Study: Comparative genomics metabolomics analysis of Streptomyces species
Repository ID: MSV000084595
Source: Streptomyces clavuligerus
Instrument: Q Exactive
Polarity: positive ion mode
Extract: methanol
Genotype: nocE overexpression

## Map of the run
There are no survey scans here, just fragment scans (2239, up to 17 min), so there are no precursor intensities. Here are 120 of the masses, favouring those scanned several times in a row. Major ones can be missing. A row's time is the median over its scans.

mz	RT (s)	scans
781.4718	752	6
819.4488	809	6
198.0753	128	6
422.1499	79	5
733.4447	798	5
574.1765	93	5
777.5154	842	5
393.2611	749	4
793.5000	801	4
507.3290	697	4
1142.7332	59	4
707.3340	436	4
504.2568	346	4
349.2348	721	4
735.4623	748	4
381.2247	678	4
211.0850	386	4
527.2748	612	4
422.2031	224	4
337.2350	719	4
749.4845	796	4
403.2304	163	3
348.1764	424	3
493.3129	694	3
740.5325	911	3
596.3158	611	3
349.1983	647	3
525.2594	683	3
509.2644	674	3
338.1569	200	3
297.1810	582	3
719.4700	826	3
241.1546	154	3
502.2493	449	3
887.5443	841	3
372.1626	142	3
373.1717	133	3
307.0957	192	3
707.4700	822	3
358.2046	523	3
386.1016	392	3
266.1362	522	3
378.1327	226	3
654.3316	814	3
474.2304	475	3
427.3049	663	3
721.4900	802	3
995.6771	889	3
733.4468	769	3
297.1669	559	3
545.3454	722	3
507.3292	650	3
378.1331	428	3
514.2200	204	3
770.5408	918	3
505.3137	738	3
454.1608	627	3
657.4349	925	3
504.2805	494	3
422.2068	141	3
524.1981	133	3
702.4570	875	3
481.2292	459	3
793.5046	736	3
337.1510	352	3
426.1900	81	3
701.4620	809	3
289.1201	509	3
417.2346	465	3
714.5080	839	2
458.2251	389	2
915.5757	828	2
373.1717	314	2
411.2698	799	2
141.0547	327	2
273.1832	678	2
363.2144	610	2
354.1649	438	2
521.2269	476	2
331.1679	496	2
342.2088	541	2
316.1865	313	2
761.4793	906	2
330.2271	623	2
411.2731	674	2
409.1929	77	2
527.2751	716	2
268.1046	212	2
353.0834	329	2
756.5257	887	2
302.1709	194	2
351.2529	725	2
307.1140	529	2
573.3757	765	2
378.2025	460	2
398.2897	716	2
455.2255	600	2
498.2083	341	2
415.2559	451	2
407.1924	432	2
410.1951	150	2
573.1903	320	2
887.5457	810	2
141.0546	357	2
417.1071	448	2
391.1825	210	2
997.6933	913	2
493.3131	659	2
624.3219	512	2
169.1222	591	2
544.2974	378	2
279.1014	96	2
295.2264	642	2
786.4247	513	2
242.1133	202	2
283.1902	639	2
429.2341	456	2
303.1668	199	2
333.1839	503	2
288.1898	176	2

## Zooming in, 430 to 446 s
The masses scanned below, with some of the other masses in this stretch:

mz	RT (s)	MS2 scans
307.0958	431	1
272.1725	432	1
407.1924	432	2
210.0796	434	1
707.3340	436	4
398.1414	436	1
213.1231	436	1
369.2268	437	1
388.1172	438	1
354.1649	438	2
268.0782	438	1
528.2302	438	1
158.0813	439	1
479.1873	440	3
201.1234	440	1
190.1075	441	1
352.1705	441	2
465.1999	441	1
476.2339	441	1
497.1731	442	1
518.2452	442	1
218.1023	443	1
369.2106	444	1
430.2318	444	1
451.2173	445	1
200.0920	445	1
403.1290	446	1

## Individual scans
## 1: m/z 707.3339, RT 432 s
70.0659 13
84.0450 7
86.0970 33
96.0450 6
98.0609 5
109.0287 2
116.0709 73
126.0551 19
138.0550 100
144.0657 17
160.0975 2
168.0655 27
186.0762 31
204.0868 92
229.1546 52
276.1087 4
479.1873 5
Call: C30H51N4O15+; most likely C30H50N4O15 as [M+H]+. No structure assigned. Confidence 0.80.
Fragment ions:
- m/z 70.0659 C4H8N+
- m/z 84.0450 C4H6NO+
- m/z 86.0970 C5H12N+
- m/z 96.0450 C5H6NO+
- m/z 98.0609 C5H8NO+
- m/z 116.0709 C5H10NO2+
- m/z 126.0551 C6H8NO2+
- m/z 138.0550 C7H8NO2+
- m/z 144.0657 C6H10NO3+
- m/z 168.0655 C8H10NO3+
- m/z 186.0762 C8H12NO4+
- m/z 204.0868 C8H14NO5+
- m/z 229.1546 C11H21N2O3+
- m/z 479.1873 C19H31N2O12+

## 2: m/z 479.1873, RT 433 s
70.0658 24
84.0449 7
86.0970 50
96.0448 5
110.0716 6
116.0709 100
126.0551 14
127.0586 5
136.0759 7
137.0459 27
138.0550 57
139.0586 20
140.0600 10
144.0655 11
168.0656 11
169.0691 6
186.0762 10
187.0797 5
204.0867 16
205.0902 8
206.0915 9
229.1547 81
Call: Best ion formula, uncertain: C19H31N2O12+. Confidence 0.81.
Fragment ions:
- m/z 70.0658 C4H8N+
- m/z 84.0449 C4H6NO+
- m/z 86.0970 C5H12N+
- m/z 96.0448 C5H6NO+
- m/z 116.0709 C5H10NO2+
- m/z 126.0551 C6H8NO2+
- m/z 136.0759 C8H10NO+
- m/z 138.0550 C7H8NO2+
- m/z 144.0655 C6H10NO3+
- m/z 168.0656 C8H10NO3+
- m/z 186.0762 C8H12NO4+
- m/z 204.0867 C8H14NO5+
- m/z 229.1547 C11H21N2O3+

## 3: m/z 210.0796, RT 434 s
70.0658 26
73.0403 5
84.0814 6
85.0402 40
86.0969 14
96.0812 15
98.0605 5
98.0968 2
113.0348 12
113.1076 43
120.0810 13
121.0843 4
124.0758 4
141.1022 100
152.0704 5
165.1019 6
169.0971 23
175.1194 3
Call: Best ion formula, uncertain: C7H16NO4S+. A better scan would help confirm this. Much of the strong signal is not assigned to this ion.

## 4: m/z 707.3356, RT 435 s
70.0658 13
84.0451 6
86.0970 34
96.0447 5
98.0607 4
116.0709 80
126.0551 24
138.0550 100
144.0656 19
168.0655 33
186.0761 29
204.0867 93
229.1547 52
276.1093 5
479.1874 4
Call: C30H51N4O15+; most likely C30H50N4O15 as [M+H]+. No structure assigned. Confidence 0.80.
Fragment ions:
- m/z 70.0658 C4H8N+
- m/z 84.0451 C4H6NO+
- m/z 86.0970 C5H12N+
- m/z 96.0447 C5H6NO+
- m/z 116.0709 C5H10NO2+
- m/z 126.0551 C6H8NO2+
- m/z 138.0550 C7H8NO2+
- m/z 144.0656 C6H10NO3+
- m/z 168.0655 C8H10NO3+
- m/z 186.0761 C8H12NO4+
- m/z 204.0867 C8H14NO5+
- m/z 229.1547 C11H21N2O3+

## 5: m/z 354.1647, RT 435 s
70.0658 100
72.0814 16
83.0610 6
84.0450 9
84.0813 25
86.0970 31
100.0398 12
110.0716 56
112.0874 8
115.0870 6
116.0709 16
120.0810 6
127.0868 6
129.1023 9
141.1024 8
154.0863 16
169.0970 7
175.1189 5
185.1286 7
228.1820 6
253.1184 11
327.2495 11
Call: Low-mass fragments fit 169.0970 C8H13N2O2+, 154.0863 C8H12NO2+, 141.1024 C7H13N2O+, 129.1023 C6H13N2O+, 127.0868 C6H11N2O+, 120.0810 C8H10N+, 116.0709 C5H10NO2+, 115.0870 C5H11N2O+, 112.0874 C5H10N3+, 110.0716 C5H8N3+, 100.0398 C4H6NO2+, 86.0970 C5H12N+, 84.0813 C5H10N+, 84.0450 C4H6NO+. Formula: undetermined. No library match.

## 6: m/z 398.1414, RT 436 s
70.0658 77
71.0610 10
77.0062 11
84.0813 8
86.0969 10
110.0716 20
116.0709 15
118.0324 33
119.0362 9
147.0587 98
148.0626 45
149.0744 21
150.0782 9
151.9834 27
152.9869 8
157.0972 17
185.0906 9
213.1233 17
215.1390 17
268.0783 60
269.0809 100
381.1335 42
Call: Low-mass fragments fit 157.0972 C7H13N2O2+, 116.0709 C5H10NO2+, 110.0716 C5H8N3+, 86.0969 C5H12N+, 84.0813 C5H10N+. Formula: undetermined. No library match.

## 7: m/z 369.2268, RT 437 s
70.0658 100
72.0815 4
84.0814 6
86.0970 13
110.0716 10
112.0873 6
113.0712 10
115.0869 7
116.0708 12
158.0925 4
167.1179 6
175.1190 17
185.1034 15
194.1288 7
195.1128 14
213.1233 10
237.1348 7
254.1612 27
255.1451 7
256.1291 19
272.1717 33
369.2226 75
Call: Low-mass fragments fit 167.1179 C9H15N2O+, 116.0708 C5H10NO2+, 115.0869 C5H11N2O+, 113.0712 C5H9N2O+, 112.0873 C5H10N3+, 110.0716 C5H8N3+, 86.0970 C5H12N+, 84.0814 C5H10N+. Formula: undetermined. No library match.

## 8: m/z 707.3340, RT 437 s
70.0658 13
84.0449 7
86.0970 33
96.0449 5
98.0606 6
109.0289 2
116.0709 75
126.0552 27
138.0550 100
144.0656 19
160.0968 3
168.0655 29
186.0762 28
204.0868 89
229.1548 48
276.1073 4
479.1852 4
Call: C30H51N4O15+; most likely C30H50N4O15 as [M+H]+. No structure assigned. Confidence 0.80.
Fragment ions:
- m/z 70.0658 C4H8N+
- m/z 84.0449 C4H6NO+
- m/z 86.0970 C5H12N+
- m/z 96.0449 C5H6NO+
- m/z 98.0606 C5H8NO+
- m/z 116.0709 C5H10NO2+
- m/z 126.0552 C6H8NO2+
- m/z 138.0550 C7H8NO2+
- m/z 144.0656 C6H10NO3+
- m/z 168.0655 C8H10NO3+
- m/z 186.0762 C8H12NO4+
- m/z 204.0868 C8H14NO5+
- m/z 229.1548 C11H21N2O3+
- m/z 276.1073 C11H18NO7+

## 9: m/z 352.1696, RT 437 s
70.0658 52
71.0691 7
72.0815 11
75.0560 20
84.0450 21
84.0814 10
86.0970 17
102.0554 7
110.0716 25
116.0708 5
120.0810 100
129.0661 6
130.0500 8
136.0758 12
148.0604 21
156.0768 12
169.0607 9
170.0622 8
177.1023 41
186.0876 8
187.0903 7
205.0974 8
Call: Low-mass fragments fit 169.0607 C7H9N2O3+, 156.0768 C6H10N3O2+, 148.0604 C5H10NO4+, 136.0758 C8H10NO+, 130.0500 C5H8NO3+, 129.0661 C5H9N2O2+, 120.0810 C8H10N+, 116.0708 C5H10NO2+, 110.0716 C5H8N3+, 102.0554 C4H8NO2+, 86.0970 C5H12N+, 84.0814 C5H10N+, 84.0450 C4H6NO+. Formula: undetermined. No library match.

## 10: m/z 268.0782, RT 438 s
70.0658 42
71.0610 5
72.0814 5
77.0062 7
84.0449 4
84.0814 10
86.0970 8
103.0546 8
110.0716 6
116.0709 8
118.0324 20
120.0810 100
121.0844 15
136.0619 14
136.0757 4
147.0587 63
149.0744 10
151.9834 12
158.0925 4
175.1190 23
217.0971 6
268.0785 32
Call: Low-mass fragments fit 136.0619 C5H6N5+, 116.0709 C5H10NO2+, 103.0546 C8H7+, 86.0970 C5H12N+, 84.0814 C5H10N+. Formula: undetermined. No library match.

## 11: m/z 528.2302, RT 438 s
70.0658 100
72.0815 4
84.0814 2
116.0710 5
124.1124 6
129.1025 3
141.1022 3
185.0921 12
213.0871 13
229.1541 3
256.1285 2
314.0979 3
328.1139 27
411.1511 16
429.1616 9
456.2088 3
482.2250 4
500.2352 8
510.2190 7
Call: C22H34N5O10+; most likely C22H33N5O10 as [M+H]+. No structure assigned. Confidence 0.88.
Fragment ions:
- m/z 70.0658 C4H8N+
- m/z 72.0815 C4H10N+
- m/z 116.0710 C5H10NO2+
- m/z 124.1124 C8H14N+
- m/z 185.0921 C8H13N2O3+
- m/z 213.0871 C9H13N2O4+
- m/z 328.1139 C13H18N3O7+
- m/z 411.1511 C17H23N4O8+
- m/z 429.1616 C17H25N4O9+ loss of C5H9NO
- m/z 500.2352 C21H34N5O9+ loss of CO
- m/z 510.2190 C22H32N5O9+ loss of H2O

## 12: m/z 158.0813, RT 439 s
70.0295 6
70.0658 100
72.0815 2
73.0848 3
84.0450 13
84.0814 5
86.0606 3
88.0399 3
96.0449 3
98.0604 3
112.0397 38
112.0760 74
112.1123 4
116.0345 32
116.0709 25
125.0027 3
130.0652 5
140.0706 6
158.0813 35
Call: Likely N-acetylproline, CC(=O)N1CCCC1C(=O)O (C7H11NO3, [M+H]+). Confidence 0.78. Class: Carboxylic acids and derivatives.
Fragment ions:
- m/z 70.0295 C3H4NO+ loss of C4H8O2
- m/z 70.0658 C4H8N+ pyrrolinium (proline/pyrrolidine immonium)
- m/z 84.0450 C4H6NO+ loss of C3H6O2
- m/z 84.0814 C5H10N+ loss of C2H2O3
- m/z 112.0397 C5H6NO2+ loss of C2H6O
- m/z 112.0760 C6H10NO+ loss of CH2O2
- m/z 116.0345 C4H6NO3+ loss of C3H6
- m/z 116.0709 C5H10NO2+ loss of C2H2O
- m/z 140.0706 C7H10NO2+ loss of H2O
- m/z 158.0813 C7H12NO3+ precursor
Possible structures for C7H11NO3 [M+H]+ (probability):
- 78% N-acetylproline, CC(=O)N1CCCC1C(=O)O
- 22% other

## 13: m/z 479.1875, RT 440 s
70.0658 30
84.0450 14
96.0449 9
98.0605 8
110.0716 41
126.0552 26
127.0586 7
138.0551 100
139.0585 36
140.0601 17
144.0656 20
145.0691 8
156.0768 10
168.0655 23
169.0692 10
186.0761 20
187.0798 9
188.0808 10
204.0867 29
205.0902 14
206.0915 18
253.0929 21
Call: C19H31N2O12+; most likely C19H30N2O12 as [M+H]+. No structure assigned. Confidence 0.79.
Fragment ions:
- m/z 70.0658 C4H8N+
- m/z 84.0450 C4H6NO+
- m/z 96.0449 C5H6NO+
- m/z 98.0605 C5H8NO+
- m/z 126.0552 C6H8NO2+
- m/z 138.0551 C7H8NO2+
- m/z 144.0656 C6H10NO3+
- m/z 168.0655 C8H10NO3+
- m/z 186.0761 C8H12NO4+
- m/z 204.0867 C8H14NO5+
- m/z 253.0929 C9H17O8+

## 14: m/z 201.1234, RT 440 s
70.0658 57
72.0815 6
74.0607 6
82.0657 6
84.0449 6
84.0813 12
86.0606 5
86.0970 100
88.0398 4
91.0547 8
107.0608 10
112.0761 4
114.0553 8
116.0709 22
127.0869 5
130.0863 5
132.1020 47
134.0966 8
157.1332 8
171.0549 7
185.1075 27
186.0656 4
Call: C9H17N2O3+; most likely C9H16N2O3 as [M+H]+. No structure assigned. Confidence 0.71.
Fragment ions:
- m/z 70.0658 C4H8N+
- m/z 72.0815 C4H10N+
- m/z 74.0607 C3H8NO+
- m/z 82.0657 C5H8N+
- m/z 84.0449 C4H6NO+
- m/z 84.0813 C5H10N+
- m/z 86.0606 C4H8NO+
- m/z 86.0970 C5H12N+
- m/z 88.0398 C3H6NO2+
- m/z 91.0547 C7H7+
- m/z 107.0608 C6H7N2+
- m/z 114.0553 C5H8NO2+ loss of C4H9NO
- m/z 116.0709 C5H10NO2+ loss of C4H7NO
- m/z 127.0869 C6H11N2O+ loss of C3H6O2
- m/z 130.0863 C6H12NO2+ loss of C3H5NO
- m/z 132.1020 C6H14NO2+ loss of C3H3NO
- m/z 157.1332 C8H17N2O+ loss of CO2

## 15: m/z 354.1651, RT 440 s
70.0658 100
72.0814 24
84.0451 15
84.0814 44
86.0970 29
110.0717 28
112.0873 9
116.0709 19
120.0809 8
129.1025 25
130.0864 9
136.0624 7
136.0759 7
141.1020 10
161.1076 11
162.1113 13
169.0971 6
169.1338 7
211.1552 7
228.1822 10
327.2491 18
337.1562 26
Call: C16H24N3O6+; most likely C16H23N3O6 as [M+H]+. No structure assigned. A better scan would help confirm this. Confidence 0.77.
Fragment ions:
- m/z 70.0658 C4H8N+
- m/z 72.0814 C4H10N+
- m/z 84.0451 C4H6NO+
- m/z 84.0814 C5H10N+
- m/z 86.0970 C5H12N+
- m/z 110.0717 C5H8N3+
- m/z 112.0873 C5H10N3+
- m/z 116.0709 C5H10NO2+
- m/z 120.0809 C8H10N+
- m/z 129.1025 C6H13N2O+
- m/z 130.0864 C6H12NO2+
- m/z 136.0759 C8H10NO+
- m/z 141.1020 C7H13N2O+
- m/z 161.1076 C10H13N2+
- m/z 169.0971 C8H13N2O2+
- m/z 169.1338 C9H17N2O+

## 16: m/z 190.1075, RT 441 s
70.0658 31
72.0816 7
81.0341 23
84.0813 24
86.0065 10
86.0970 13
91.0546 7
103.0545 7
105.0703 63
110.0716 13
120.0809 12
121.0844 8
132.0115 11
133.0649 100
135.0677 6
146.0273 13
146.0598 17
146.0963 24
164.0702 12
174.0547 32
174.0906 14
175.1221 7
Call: The ion is C8H16NO4+. A better scan would help confirm this. Much of the strong signal is not assigned to this ion.

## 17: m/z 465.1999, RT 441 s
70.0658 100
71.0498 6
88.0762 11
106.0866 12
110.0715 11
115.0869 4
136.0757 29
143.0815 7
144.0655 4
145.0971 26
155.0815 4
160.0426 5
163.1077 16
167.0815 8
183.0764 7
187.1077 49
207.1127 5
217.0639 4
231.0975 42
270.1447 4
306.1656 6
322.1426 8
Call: Low-mass fragments fit 167.0815 C8H11N2O2+, 163.1077 C6H15N2O3+, 145.0971 C6H13N2O2+, 143.0815 C6H11N2O2+, 136.0757 C8H10NO+, 110.0715 C5H8N3+, 106.0866 C4H12NO2+, 88.0762 C4H10NO+. Formula: undetermined. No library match.

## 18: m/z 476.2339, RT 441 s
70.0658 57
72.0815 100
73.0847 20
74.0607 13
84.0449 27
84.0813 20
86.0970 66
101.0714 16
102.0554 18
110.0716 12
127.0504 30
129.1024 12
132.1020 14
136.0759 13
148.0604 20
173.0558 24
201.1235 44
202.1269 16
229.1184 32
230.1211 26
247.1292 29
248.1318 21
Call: C19H34N5O9+; most likely C19H33N5O9 as [M+H]+. No structure assigned. A better scan would help confirm this. Confidence 0.84.
Fragment ions:
- m/z 70.0658 C4H8N+
- m/z 72.0815 C4H10N+
- m/z 74.0607 C3H8NO+
- m/z 84.0449 C4H6NO+
- m/z 84.0813 C5H10N+
- m/z 86.0970 C5H12N+
- m/z 101.0714 C4H9N2O+
- m/z 102.0554 C4H8NO2+
- m/z 110.0716 C5H8N3+
- m/z 127.0504 C5H7N2O2+
- m/z 129.1024 C6H13N2O+
- m/z 132.1020 C6H14NO2+
- m/z 136.0759 C8H10NO+
- m/z 148.0604 C5H10NO4+
- m/z 173.0558 C6H9N2O4+
- m/z 201.1235 C9H17N2O3+
- m/z 229.1184 C10H17N2O4+
- m/z 247.1292 C10H19N2O5+
- m/z 248.1318 C17H16N2+•

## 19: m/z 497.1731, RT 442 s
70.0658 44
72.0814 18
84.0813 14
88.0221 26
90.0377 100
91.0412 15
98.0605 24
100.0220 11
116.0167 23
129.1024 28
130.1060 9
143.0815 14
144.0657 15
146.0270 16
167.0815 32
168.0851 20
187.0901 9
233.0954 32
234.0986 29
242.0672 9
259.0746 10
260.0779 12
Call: Low-mass fragments fit 167.0815 C8H11N2O2+, 144.0657 C6H10NO3+, 143.0815 C6H11N2O2+, 129.1024 C6H13N2O+, 98.0605 C5H8NO+, 84.0813 C5H10N+. Formula: undetermined. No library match.

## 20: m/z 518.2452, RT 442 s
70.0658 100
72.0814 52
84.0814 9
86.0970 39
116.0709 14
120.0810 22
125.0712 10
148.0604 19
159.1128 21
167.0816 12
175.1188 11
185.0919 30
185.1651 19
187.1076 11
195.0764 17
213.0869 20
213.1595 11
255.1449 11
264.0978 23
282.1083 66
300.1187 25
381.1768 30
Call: Best ion formula, uncertain: C21H36N5O10+. A better scan would help confirm this. Confidence 0.73.
Fragment ions:
- m/z 70.0658 C4H8N+
- m/z 72.0814 C4H10N+
- m/z 84.0814 C5H10N+
- m/z 86.0970 C5H12N+
- m/z 116.0709 C5H10NO2+
- m/z 120.0810 C8H10N+
- m/z 125.0712 C6H9N2O+
- m/z 148.0604 C5H10NO4+
- m/z 159.1128 C7H15N2O2+
- m/z 167.0816 C8H11N2O2+
- m/z 175.1188 C6H15N4O2+
- m/z 185.0919 C8H13N2O3+
- m/z 185.1651 C10H21N2O+
- m/z 187.1076 C8H15N2O3+
- m/z 195.0764 C9H11N2O3+
- m/z 213.0869 C9H13N2O4+
- m/z 213.1595 C11H21N2O2+
- m/z 264.0978 C12H14N3O4+
- m/z 282.1083 C12H16N3O5+
- m/z 300.1187 C12H18N3O6+

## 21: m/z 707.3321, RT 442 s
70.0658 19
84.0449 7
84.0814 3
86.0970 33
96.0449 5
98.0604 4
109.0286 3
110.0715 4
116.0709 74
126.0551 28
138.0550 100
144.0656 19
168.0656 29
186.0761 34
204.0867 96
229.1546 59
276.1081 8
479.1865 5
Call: C30H51N4O15+; most likely C30H50N4O15 as [M+H]+. No structure assigned. Confidence 0.80.
Fragment ions:
- m/z 70.0658 C4H8N+
- m/z 84.0449 C4H6NO+
- m/z 86.0970 C5H12N+
- m/z 96.0449 C5H6NO+
- m/z 98.0604 C5H8NO+
- m/z 116.0709 C5H10NO2+
- m/z 126.0551 C6H8NO2+
- m/z 138.0550 C7H8NO2+
- m/z 144.0656 C6H10NO3+
- m/z 168.0656 C8H10NO3+
- m/z 186.0761 C8H12NO4+
- m/z 204.0867 C8H14NO5+
- m/z 229.1546 C11H21N2O3+
- m/z 276.1081 C11H18NO7+
- m/z 479.1865 C19H31N2O12+

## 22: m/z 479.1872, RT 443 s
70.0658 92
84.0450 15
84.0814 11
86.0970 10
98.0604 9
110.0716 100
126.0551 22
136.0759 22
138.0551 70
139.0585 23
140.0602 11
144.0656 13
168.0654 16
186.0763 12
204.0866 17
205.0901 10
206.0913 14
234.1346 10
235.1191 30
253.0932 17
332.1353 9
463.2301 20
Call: C19H31N2O12+; most likely C19H30N2O12 as [M+H]+. No structure assigned. Confidence 0.77.
Fragment ions:
- m/z 70.0658 C4H8N+
- m/z 84.0450 C4H6NO+
- m/z 84.0814 C5H10N+
- m/z 86.0970 C5H12N+
- m/z 98.0604 C5H8NO+
- m/z 126.0551 C6H8NO2+
- m/z 136.0759 C8H10NO+
- m/z 138.0551 C7H8NO2+
- m/z 144.0656 C6H10NO3+
- m/z 168.0654 C8H10NO3+
- m/z 186.0763 C8H12NO4+
- m/z 204.0866 C8H14NO5+
- m/z 234.1346 C10H20NO5+
- m/z 332.1353 C14H22NO8+

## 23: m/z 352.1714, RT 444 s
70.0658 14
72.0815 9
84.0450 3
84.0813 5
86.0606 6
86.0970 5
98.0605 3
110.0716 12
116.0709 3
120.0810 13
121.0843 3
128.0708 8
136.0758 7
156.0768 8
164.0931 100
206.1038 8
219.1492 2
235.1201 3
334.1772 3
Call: Low-mass fragments fit 164.0931 C7H10N5+, 156.0768 C6H10N3O2+, 136.0758 C8H10NO+, 128.0708 C6H10NO2+, 120.0810 C8H10N+, 110.0716 C5H8N3+, 86.0606 C4H8NO+, 84.0813 C5H10N+. Formula: undetermined. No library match.

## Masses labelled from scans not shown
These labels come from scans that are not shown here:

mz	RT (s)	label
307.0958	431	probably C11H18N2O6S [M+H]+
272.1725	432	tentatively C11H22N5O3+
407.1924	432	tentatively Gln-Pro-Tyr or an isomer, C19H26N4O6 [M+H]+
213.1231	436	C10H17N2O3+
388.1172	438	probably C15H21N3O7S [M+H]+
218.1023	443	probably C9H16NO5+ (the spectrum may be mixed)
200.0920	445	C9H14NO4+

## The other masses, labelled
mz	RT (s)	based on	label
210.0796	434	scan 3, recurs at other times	tentatively C7H16NO4S+ (the spectrum may be mixed) (perhaps background, or a peak's tail)
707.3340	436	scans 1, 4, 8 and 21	probably C30H50N4O15 [M+H]+
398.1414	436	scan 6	unlabelled
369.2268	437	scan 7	unlabelled
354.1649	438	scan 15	probably C16H23N3O6 [M+H]+
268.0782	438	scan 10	unlabelled
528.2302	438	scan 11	probably C22H33N5O10 [M+H]+
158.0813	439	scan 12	likely N-acetylproline, C7H11NO3 [M+H]+
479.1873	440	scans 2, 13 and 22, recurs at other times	probably C19H30N2O12 [M+H]+ (perhaps background, or a peak's tail)
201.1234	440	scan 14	probably C9H16N2O3 [M+H]+
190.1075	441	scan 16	probably C8H16NO4+ (the spectrum may be mixed)
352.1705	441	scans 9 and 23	unlabelled
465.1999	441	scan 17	unlabelled
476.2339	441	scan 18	probably C19H33N5O9 [M+H]+
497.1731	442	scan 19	unlabelled
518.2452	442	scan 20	tentatively C21H36N5O10+
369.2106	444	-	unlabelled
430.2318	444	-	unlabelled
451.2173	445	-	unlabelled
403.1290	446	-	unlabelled